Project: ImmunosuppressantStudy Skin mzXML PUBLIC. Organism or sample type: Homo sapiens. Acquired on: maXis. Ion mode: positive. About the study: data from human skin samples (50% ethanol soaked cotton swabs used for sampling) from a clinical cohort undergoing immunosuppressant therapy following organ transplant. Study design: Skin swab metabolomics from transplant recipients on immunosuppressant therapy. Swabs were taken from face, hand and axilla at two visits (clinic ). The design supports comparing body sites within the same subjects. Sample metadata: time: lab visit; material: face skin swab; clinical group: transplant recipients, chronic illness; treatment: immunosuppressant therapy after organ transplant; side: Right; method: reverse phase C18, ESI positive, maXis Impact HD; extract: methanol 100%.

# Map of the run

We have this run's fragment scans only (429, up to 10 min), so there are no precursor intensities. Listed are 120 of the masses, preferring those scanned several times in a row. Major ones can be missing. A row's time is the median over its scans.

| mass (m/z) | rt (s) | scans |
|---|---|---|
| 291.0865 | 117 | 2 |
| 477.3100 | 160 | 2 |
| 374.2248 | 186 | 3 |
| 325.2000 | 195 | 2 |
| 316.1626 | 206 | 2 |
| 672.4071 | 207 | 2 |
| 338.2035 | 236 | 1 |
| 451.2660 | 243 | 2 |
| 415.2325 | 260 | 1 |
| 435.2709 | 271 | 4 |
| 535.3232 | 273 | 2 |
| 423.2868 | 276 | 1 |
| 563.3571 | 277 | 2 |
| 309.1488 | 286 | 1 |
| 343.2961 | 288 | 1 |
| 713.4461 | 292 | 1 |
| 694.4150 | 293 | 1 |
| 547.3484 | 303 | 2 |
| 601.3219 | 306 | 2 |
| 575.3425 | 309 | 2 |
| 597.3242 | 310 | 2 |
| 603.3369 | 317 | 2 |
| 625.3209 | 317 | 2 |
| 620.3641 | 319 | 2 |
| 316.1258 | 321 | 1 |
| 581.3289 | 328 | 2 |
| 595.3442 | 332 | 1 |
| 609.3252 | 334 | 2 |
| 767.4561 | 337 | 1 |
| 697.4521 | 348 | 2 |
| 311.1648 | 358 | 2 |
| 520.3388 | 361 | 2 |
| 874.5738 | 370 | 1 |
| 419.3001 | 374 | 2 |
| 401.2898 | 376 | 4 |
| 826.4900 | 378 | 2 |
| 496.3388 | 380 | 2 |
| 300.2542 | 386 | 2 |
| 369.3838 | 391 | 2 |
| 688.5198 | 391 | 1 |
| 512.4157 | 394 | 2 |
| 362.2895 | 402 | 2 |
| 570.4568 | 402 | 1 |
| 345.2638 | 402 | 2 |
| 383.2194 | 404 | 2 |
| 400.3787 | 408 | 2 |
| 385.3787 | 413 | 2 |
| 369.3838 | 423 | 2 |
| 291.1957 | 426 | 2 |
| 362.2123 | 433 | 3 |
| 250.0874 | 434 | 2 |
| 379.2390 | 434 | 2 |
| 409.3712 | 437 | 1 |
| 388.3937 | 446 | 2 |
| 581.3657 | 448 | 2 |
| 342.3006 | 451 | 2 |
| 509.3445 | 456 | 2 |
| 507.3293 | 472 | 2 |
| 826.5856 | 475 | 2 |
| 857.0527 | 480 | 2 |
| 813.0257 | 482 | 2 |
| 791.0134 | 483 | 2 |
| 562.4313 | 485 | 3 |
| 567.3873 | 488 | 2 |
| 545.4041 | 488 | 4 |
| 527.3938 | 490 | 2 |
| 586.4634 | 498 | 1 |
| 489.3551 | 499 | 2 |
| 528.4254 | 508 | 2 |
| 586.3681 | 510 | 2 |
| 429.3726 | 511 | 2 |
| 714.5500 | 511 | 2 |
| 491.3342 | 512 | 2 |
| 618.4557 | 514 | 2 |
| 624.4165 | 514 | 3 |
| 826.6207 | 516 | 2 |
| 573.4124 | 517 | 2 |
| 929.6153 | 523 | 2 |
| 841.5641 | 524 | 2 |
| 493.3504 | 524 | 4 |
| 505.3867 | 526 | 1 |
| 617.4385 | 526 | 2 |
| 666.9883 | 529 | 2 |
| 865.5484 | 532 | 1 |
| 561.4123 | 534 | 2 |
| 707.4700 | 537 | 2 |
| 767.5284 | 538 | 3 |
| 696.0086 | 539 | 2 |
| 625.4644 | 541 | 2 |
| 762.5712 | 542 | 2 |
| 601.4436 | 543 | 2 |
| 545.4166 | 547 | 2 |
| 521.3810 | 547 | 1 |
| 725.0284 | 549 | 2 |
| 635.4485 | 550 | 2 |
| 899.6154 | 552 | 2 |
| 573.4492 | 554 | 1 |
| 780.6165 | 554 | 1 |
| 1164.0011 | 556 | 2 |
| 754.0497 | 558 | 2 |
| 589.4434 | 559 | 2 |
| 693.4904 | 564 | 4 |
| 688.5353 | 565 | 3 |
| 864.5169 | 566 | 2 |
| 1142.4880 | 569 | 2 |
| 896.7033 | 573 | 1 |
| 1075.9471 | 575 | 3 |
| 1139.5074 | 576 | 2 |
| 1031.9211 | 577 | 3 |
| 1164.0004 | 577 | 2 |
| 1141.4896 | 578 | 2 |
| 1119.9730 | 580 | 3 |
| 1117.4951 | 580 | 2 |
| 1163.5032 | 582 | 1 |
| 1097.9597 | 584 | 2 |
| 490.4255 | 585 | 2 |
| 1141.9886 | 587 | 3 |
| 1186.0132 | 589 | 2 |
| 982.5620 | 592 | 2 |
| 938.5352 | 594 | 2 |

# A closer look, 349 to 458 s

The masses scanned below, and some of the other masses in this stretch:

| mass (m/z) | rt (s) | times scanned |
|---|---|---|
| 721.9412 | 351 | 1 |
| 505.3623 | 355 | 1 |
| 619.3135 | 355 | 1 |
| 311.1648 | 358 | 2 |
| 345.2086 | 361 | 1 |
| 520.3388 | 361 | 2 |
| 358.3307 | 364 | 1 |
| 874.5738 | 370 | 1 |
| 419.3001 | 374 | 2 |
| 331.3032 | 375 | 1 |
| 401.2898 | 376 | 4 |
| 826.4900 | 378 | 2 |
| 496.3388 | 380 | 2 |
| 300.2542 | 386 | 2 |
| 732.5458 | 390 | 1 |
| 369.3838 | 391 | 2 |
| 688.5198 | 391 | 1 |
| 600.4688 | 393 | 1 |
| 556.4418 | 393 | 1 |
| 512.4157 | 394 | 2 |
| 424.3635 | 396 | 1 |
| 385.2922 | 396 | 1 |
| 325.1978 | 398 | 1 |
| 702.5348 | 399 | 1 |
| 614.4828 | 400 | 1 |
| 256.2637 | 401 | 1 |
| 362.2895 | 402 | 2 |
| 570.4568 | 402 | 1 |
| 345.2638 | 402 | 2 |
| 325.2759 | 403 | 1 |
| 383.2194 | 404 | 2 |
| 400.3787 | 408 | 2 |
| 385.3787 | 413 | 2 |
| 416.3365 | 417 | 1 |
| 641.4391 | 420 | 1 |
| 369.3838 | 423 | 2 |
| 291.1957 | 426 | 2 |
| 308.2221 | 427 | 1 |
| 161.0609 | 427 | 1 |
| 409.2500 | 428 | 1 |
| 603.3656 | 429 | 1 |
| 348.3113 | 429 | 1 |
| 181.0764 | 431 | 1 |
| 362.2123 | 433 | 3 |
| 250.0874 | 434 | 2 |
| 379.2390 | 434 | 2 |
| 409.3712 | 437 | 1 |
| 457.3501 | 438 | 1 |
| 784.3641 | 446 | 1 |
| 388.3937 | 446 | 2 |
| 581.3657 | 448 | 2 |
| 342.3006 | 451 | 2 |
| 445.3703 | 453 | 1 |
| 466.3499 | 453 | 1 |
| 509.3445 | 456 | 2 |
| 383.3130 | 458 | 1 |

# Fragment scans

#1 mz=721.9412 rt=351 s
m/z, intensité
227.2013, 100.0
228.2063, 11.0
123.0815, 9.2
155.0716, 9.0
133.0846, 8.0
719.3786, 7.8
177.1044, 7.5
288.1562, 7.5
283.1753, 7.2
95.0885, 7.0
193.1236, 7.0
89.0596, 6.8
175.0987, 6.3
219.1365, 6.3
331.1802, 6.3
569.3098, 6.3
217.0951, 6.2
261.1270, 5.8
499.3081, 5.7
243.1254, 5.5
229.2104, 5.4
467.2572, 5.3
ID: Small ions: 123.0815 C8H11O+, 89.0596 C4H9O2+.

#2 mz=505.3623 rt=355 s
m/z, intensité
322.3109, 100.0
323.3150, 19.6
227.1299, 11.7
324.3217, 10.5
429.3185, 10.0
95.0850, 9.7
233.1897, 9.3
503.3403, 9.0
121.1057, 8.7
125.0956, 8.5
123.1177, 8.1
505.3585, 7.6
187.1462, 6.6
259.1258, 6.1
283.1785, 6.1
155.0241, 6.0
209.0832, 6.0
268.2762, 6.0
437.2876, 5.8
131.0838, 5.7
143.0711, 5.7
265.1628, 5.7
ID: Small ions: 143.0711 C7H11O3+, 123.1177 C9H15+, 95.0850 C7H11+.

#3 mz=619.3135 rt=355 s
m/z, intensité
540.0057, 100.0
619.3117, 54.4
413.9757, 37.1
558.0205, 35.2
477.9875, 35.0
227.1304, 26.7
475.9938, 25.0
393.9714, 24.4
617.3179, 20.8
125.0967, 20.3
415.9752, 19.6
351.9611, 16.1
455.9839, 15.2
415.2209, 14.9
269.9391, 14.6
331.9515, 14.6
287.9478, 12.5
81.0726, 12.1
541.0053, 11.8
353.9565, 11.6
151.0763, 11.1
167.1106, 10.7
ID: Small ions: 151.0763 C9H11O2+, 125.0967 C8H13O+.

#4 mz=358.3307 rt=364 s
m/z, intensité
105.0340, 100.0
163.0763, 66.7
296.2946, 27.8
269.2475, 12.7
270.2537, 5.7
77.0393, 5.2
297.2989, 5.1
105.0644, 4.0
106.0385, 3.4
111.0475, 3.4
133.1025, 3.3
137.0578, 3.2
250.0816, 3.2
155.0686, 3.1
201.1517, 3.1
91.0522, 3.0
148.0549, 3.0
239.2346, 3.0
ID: Tentative composition C21H44NO3+.

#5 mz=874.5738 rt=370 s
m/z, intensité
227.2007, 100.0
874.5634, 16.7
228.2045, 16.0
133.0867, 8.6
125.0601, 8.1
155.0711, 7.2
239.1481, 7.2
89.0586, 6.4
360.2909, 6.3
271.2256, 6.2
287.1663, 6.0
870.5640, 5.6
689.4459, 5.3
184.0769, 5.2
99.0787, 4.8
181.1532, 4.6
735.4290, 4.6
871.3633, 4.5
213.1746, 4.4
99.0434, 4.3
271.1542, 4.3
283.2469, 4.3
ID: Tentative composition C40H85NNaO17+. Another ion of the same compound would help confirm this. Estimated probability 0.52.
Assigned peaks: 874.5634 C40H85NNaO17+ precursor; 360.2909 C23H38NO2+; 271.2256 C16H31O3+; 271.1542 C14H23O5+; 239.1481 C10H23O6+; 227.2007 C14H27O2+; 184.0769 C12H10NO+; 155.0711 C8H11O3+; 133.0867 C6H13O3+; 125.0601 C7H9O2+; 99.0434 C5H7O2+

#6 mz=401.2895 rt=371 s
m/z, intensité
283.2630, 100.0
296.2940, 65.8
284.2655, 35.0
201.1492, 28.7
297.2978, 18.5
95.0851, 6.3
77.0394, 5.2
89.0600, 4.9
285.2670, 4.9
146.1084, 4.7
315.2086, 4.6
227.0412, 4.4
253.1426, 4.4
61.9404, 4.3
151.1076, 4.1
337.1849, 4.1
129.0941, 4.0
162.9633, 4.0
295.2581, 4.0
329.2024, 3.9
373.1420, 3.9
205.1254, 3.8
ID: Tentative composition C22H41O6+. This scan alone may not settle the call. Estimated probability 0.67.
Assigned peaks: 283.2630 C18H35O2+; 201.1492 C11H21O3+; 95.0851 C7H11+; 77.0394 C6H5+

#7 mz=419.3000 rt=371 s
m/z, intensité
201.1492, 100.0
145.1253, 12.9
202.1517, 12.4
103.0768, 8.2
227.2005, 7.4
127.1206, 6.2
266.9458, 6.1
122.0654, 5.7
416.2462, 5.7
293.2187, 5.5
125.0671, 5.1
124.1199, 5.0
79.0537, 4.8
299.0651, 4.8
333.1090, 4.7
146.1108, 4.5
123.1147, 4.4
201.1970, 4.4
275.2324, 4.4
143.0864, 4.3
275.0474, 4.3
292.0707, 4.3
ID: Tentative composition C22H43O7+.
Assigned peaks: 227.2005 C14H27O2+; 201.1492 C11H21O3+; 143.0864 C11H11+; 79.0537 C6H7+

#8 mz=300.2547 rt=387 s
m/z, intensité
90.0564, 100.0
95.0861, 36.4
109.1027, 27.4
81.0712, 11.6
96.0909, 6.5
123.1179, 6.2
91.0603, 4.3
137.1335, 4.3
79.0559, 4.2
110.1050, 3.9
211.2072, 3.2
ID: Small ions: 123.1179 C9H15+, 95.0861 C7H11+.

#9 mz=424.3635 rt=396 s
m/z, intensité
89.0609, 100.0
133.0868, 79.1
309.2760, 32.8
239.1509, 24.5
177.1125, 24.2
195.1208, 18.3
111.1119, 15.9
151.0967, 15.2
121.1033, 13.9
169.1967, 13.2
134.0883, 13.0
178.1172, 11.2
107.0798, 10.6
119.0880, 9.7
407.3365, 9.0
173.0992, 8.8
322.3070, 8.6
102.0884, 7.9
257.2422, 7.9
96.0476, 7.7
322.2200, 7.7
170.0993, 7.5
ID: The ion is C22H50NO6+. This scan alone may not settle the call.

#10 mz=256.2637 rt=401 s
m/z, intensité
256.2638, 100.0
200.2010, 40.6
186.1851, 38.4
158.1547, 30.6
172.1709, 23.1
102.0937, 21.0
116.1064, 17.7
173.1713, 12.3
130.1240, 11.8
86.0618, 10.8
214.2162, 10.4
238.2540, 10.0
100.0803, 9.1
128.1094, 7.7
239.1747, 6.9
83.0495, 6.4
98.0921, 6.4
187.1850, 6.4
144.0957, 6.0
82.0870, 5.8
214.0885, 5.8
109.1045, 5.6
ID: Ion C16H34NO+, likely [M+H]+ of C16H33NO; structure open. Estimated probability 0.84.
Assigned peaks: 256.2638 C16H34NO+ precursor; 238.2540 C16H32N+ (H2O lost); 214.2162 C13H28NO+ (C3H6 lost); 200.2010 C12H26NO+ (C4H8 lost); 186.1851 C11H24NO+ (C5H10 lost); 158.1547 C9H20NO+ (C7H14 lost); 116.1064 C6H14NO+; 83.0495 C5H7O+

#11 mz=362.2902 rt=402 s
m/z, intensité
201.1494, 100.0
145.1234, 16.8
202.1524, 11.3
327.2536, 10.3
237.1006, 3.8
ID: Tentative composition C19H40NO5+.
Assigned peaks: 327.2536 C19H35O4+ (H2O + NH3 lost); 201.1494 C11H21O3+; 145.1234 C8H17O2+

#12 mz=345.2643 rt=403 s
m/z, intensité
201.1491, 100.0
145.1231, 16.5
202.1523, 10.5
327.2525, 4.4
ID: Tentative composition C19H37O5+.
Assigned peaks: 327.2525 C19H35O4+ (H2O lost); 201.1491 C11H21O3+; 145.1231 C8H17O2+

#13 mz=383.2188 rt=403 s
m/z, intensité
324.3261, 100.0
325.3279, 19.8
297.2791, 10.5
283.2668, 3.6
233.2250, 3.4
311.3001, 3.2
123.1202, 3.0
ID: The ion is C19H36KO5+. Another ion of the same compound would help confirm this. Some main peaks are unassigned, so the spectrum may be mixed.

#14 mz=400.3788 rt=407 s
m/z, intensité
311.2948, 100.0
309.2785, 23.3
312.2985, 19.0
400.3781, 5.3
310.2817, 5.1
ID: Tentative composition C24H50NO3+. This scan alone may not settle the call. Estimated probability 0.68.
Assigned peaks: 400.3781 C24H50NO3+ precursor; 311.2948 C20H39O2+ (C4H11NO lost)

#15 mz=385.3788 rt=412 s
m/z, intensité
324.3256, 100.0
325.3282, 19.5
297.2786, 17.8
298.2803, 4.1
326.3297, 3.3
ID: Ion C23H49N2O2+, likely [M+H]+ of C23H48N2O2; structure open. Estimated probability 0.71.
Assigned peaks: 324.3256 C21H42NO+ (C2H7NO lost); 297.2786 C19H37O2+ (C4H12N2 lost)
Possible structures for C23H48N2O2 [M+H]+ (probability): N,N-dimethyl-3-(octadecanoylamino)propan-1-amine oxide, CCCCCCCCCCCCCCCCCC(=O)NCCC[N+](C)(C)[O-], p=0.49; something else, p=0.51

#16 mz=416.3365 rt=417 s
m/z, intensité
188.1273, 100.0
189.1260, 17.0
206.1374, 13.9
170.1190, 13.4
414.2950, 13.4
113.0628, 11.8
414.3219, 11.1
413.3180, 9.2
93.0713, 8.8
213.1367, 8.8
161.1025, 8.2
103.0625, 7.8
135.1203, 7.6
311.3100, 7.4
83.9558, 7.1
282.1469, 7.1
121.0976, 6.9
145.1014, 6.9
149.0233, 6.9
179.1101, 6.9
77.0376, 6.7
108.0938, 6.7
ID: Tentative composition C23H46NO5+. Estimated probability 0.80.
Assigned peaks: 206.1374 C9H20NO4+; 188.1273 C9H18NO3+; 145.1014 C11H13+; 77.0376 C6H5+

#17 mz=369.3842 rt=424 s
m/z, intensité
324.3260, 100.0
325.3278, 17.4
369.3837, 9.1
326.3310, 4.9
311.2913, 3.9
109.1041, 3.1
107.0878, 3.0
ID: The ion is C23H49N2O+. This scan alone may not settle the call. Estimated probability 0.95.
Assigned peaks: 369.3837 C23H49N2O+ precursor; 324.3260 C21H42NO+ (C2H7N lost)
Possible structures for C23H48N2O [M+H]+ (probability): Stearamidopropyl dimethylamine, CCCCCCCCCCCCCCCCCC(=O)NCCCN(C)C, p=0.19; N-[3-(dimethylamino)propyl]-16-methylheptadecanamide, CC(C)CCCCCCCCCCCCCCC(=O)NCCCN(C)C, p=0.10; something else, p=0.71

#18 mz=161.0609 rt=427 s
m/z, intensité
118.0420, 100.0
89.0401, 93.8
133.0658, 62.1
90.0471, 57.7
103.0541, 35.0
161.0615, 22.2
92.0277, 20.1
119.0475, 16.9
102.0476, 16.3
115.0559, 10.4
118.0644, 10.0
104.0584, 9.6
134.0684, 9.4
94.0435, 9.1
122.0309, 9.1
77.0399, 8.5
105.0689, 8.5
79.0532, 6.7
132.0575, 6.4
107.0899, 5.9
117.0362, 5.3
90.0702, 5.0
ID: Likely 4-Methoxycinnamic acid, COc1ccc(C=CC(=O)O)cc1 (C10H10O3, [M+H-H2O]+). Estimated probability 0.78. Likely class: Cinnamic acids and derivatives.
Assigned peaks: 161.0615 C10H9O2+ precursor; 133.0658 C9H9O+ (CO lost); 118.0420 C8H6O+•; 105.0689 C8H9+ (C2O2 lost); 103.0541 C8H7+ (C2H2O2 lost); 90.0471 C7H6+•; 79.0532 C6H7+ (C4H2O2 lost)
Possible structures for C10H10O3 [M+H-H2O]+ (probability): 4-Methoxycinnamic acid, COc1ccc(C=CC(=O)O)cc1, p=0.78; 3-Methoxycinnamic acid, COc1cccc(C=CC(=O)O)c1, p=0.03; something else, p=0.19

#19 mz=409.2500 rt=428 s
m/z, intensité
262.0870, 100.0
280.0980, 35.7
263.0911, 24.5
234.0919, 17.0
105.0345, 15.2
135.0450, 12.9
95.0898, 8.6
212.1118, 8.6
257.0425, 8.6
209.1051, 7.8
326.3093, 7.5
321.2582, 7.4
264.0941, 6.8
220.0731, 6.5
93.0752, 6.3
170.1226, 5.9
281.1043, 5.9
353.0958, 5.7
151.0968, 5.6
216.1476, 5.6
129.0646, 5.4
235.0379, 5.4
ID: Ion C25H33N2O3+, likely [M+NH4]+ of C25H29NO3; structure open. Some main peaks are unassigned, so the spectrum may be mixed.

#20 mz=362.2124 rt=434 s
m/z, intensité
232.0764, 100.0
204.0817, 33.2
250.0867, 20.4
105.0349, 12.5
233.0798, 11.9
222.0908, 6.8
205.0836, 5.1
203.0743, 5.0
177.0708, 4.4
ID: Neutral formula C24H27NO2 ([M+H]+); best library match Octocrylene, SMILES CCCCC(CC)COC(=O)C(C#N)=C(c1ccccc1)c1ccccc1. (Benzene and substituted derivatives).
Assigned peaks: 250.0867 C16H12NO2+ (*OC(=O)C(C#N)=C(c1ccccc1)c1ccccc1); 232.0764 C16H10NO+ (*C(=O)C(C#N)=C(c1ccccc1)c1ccccc1); 204.0817 C15H10N+ (*C(C#N)=C(c1ccccc1)c1ccccc1); 177.0708 C14H9+

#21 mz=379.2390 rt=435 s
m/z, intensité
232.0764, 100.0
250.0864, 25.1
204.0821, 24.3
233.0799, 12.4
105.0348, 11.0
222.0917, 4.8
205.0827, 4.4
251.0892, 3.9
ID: Appears at about the same time as scan 20, and together they fit one molecule, C24H27NO2, as [M+H]+ there and [M+NH4]+ here. Tentatively Octocrylene, CCCCC(CC)COC(=O)C(C#N)=C(c1ccccc1)c1ccccc1 (C24H27NO2, [M+NH4]+). Some main peaks are unassigned, so the spectrum may be mixed.

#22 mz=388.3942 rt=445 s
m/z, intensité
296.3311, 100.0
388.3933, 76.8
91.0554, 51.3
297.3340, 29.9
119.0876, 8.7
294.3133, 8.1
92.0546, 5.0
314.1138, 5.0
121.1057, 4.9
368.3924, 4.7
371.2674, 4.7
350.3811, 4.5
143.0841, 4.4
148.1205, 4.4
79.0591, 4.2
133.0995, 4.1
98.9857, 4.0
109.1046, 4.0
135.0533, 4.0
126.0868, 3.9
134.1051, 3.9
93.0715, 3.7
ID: [M]+ of C27H50N; a weak lead is N-Benzyldimethylstearyl ammonium, CCCCCCCCCCCCCCCCCC[N+](C)(C)Cc1ccccc1 or something close to it. Estimated probability 0.54. Likely class: Benzene and substituted derivatives. This scan alone may not settle the call.
Assigned peaks: 388.3933 C27H50N+ precursor; 296.3311 C20H42N+ (C7H8 lost)

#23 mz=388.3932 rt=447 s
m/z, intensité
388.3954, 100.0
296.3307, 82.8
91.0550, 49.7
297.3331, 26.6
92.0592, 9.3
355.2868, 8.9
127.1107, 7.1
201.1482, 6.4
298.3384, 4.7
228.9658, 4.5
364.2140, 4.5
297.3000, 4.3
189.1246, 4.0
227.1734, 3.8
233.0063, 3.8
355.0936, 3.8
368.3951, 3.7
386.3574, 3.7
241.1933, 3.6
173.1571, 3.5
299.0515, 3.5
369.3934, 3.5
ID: [M]+ of C27H50N; a weak lead is N-Benzyldimethylstearyl ammonium, CCCCCCCCCCCCCCCCCC[N+](C)(C)Cc1ccccc1 or something close to it. Estimated probability 0.54. Likely class: Benzene and substituted derivatives. This scan alone may not settle the call.
Assigned peaks: 388.3954 C27H50N+ precursor; 296.3307 C20H42N+ (C7H8 lost); 91.0550 C7H7+

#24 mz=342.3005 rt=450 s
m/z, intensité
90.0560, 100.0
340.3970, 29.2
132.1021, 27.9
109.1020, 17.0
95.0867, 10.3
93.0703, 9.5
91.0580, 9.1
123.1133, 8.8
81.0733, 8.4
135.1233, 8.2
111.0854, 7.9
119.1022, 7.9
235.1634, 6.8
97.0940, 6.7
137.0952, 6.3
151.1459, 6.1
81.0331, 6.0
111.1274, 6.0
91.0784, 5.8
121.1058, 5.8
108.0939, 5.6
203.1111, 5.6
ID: Ion C20H40NO3+, likely [M+H]+ of C20H39NO3; structure open. Estimated probability 0.88. Likely class: Carboxylic acids and derivatives.
Assigned peaks: 137.0952 C9H13O+; 132.1021 C6H14NO2+; 109.1020 C8H13+; 93.0703 C7H9+; 90.0560 C3H8NO2+; 81.0331 C5H5O+

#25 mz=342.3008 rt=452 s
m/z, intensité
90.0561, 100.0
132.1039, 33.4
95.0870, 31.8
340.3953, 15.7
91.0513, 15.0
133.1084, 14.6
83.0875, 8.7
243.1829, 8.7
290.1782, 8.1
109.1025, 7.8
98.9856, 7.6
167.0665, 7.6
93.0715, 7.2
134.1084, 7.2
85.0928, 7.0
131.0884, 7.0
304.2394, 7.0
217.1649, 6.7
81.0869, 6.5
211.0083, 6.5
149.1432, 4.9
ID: The ion is C20H40NO3+. This scan alone may not settle the call.

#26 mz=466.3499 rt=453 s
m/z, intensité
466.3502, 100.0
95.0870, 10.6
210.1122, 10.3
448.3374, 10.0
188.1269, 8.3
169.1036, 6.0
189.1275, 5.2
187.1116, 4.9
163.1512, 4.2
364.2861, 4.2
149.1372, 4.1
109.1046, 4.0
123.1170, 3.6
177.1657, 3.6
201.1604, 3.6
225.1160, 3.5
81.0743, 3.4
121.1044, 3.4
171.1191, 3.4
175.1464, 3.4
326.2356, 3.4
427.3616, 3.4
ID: Small ions: 123.1170 C9H15+.

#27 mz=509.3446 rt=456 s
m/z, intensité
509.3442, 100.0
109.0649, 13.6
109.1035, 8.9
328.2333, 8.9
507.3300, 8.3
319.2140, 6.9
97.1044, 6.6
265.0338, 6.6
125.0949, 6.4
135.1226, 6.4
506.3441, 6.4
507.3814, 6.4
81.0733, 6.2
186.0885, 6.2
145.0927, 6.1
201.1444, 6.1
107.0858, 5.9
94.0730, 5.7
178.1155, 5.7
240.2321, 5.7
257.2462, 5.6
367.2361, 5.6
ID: Tentative composition C29H49O7+. This scan alone may not settle the call.

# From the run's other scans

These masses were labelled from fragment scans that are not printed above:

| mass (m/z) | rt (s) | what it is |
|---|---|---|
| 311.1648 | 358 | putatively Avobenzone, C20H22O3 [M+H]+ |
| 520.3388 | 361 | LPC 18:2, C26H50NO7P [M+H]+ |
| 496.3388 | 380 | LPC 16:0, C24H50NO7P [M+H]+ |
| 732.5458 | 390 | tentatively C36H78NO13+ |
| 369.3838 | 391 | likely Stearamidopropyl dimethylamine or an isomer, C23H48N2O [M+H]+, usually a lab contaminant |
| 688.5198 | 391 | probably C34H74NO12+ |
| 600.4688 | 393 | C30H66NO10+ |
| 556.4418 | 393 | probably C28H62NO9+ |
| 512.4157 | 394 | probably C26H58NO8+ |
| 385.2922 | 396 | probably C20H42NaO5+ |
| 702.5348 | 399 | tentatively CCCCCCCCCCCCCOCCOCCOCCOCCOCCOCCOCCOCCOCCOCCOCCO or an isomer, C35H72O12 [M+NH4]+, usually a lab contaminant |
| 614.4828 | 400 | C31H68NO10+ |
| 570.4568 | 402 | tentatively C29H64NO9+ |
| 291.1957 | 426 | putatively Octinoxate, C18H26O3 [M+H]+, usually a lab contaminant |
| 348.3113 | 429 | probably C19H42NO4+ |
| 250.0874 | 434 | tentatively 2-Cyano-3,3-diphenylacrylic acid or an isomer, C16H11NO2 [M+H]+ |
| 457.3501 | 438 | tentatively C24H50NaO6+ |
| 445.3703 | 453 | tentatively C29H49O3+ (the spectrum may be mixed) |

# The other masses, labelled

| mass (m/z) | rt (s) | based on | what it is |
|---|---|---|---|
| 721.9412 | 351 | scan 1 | unassigned |
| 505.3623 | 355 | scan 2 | unassigned |
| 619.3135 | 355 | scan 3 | unassigned |
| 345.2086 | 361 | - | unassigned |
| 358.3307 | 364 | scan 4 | tentatively C21H44NO3+ |
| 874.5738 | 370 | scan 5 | tentatively C40H85NNaO17+ |
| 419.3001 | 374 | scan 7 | tentatively C22H43O7+ |
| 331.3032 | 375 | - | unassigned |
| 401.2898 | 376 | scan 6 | tentatively C22H41O6+ |
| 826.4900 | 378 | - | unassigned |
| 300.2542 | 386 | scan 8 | unassigned |
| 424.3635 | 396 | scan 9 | probably C22H50NO6+ |
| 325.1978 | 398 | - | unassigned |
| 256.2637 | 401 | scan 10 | probably C16H33NO [M+H]+ |
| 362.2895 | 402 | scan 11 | tentatively C19H40NO5+ |
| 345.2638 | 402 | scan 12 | tentatively C19H37O5+ |
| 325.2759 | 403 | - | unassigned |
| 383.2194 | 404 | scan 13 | probably C19H36KO5+ (the spectrum may be mixed) |
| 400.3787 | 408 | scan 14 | tentatively C24H50NO3+ |
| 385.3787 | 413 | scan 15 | probably C23H48N2O2 [M+H]+ |
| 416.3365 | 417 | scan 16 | tentatively C23H46NO5+ |
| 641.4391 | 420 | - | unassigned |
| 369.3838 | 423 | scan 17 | probably C23H49N2O+ |
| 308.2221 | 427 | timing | probably [M+NH4]+ of the molecule that gives 291.1957 (putatively Octinoxate), usually a lab contaminant |
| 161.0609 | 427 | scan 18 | likely 4-Methoxycinnamic acid, C10H10O3 [M+H-H2O]+ |
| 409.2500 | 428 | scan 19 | probably C25H29NO3 [M+NH4]+ (the spectrum may be mixed) |
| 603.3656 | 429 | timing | probably [2M+Na]+ of the molecule that gives 291.1957 (putatively Octinoxate), usually a lab contaminant |
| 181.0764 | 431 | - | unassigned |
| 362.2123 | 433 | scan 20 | putatively Octocrylene, C24H27NO2 [M+H]+, usually a lab contaminant |
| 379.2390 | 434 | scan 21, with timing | probably [M+NH4]+ of the molecule that gives 362.2123 (putatively Octocrylene), usually a lab contaminant |
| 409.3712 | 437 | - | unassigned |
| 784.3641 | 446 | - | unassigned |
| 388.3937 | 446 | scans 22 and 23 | tentatively N-Benzyldimethylstearyl ammonium or an isomer, C27H50N [M]+, usually a lab contaminant |
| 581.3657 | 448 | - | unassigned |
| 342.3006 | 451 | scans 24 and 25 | probably C20H39NO3 [M+H]+ |
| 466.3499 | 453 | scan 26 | unassigned |
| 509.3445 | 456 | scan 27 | tentatively C29H49O7+ |
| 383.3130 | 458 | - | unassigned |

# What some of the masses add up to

- At 426 s, 3 masses probably come from one molecule, putatively Octinoxate (C18H26O3), usually a lab contaminant: 291.1957 [M+H]+, 308.2221 [M+NH4]+ and 603.3656 [2M+Na]+.
- At 433 s, 2 masses probably come from one molecule, putatively Octocrylene (C24H27NO2), usually a lab contaminant: 362.2123 [M+H]+ and 379.2390 [M+NH4]+.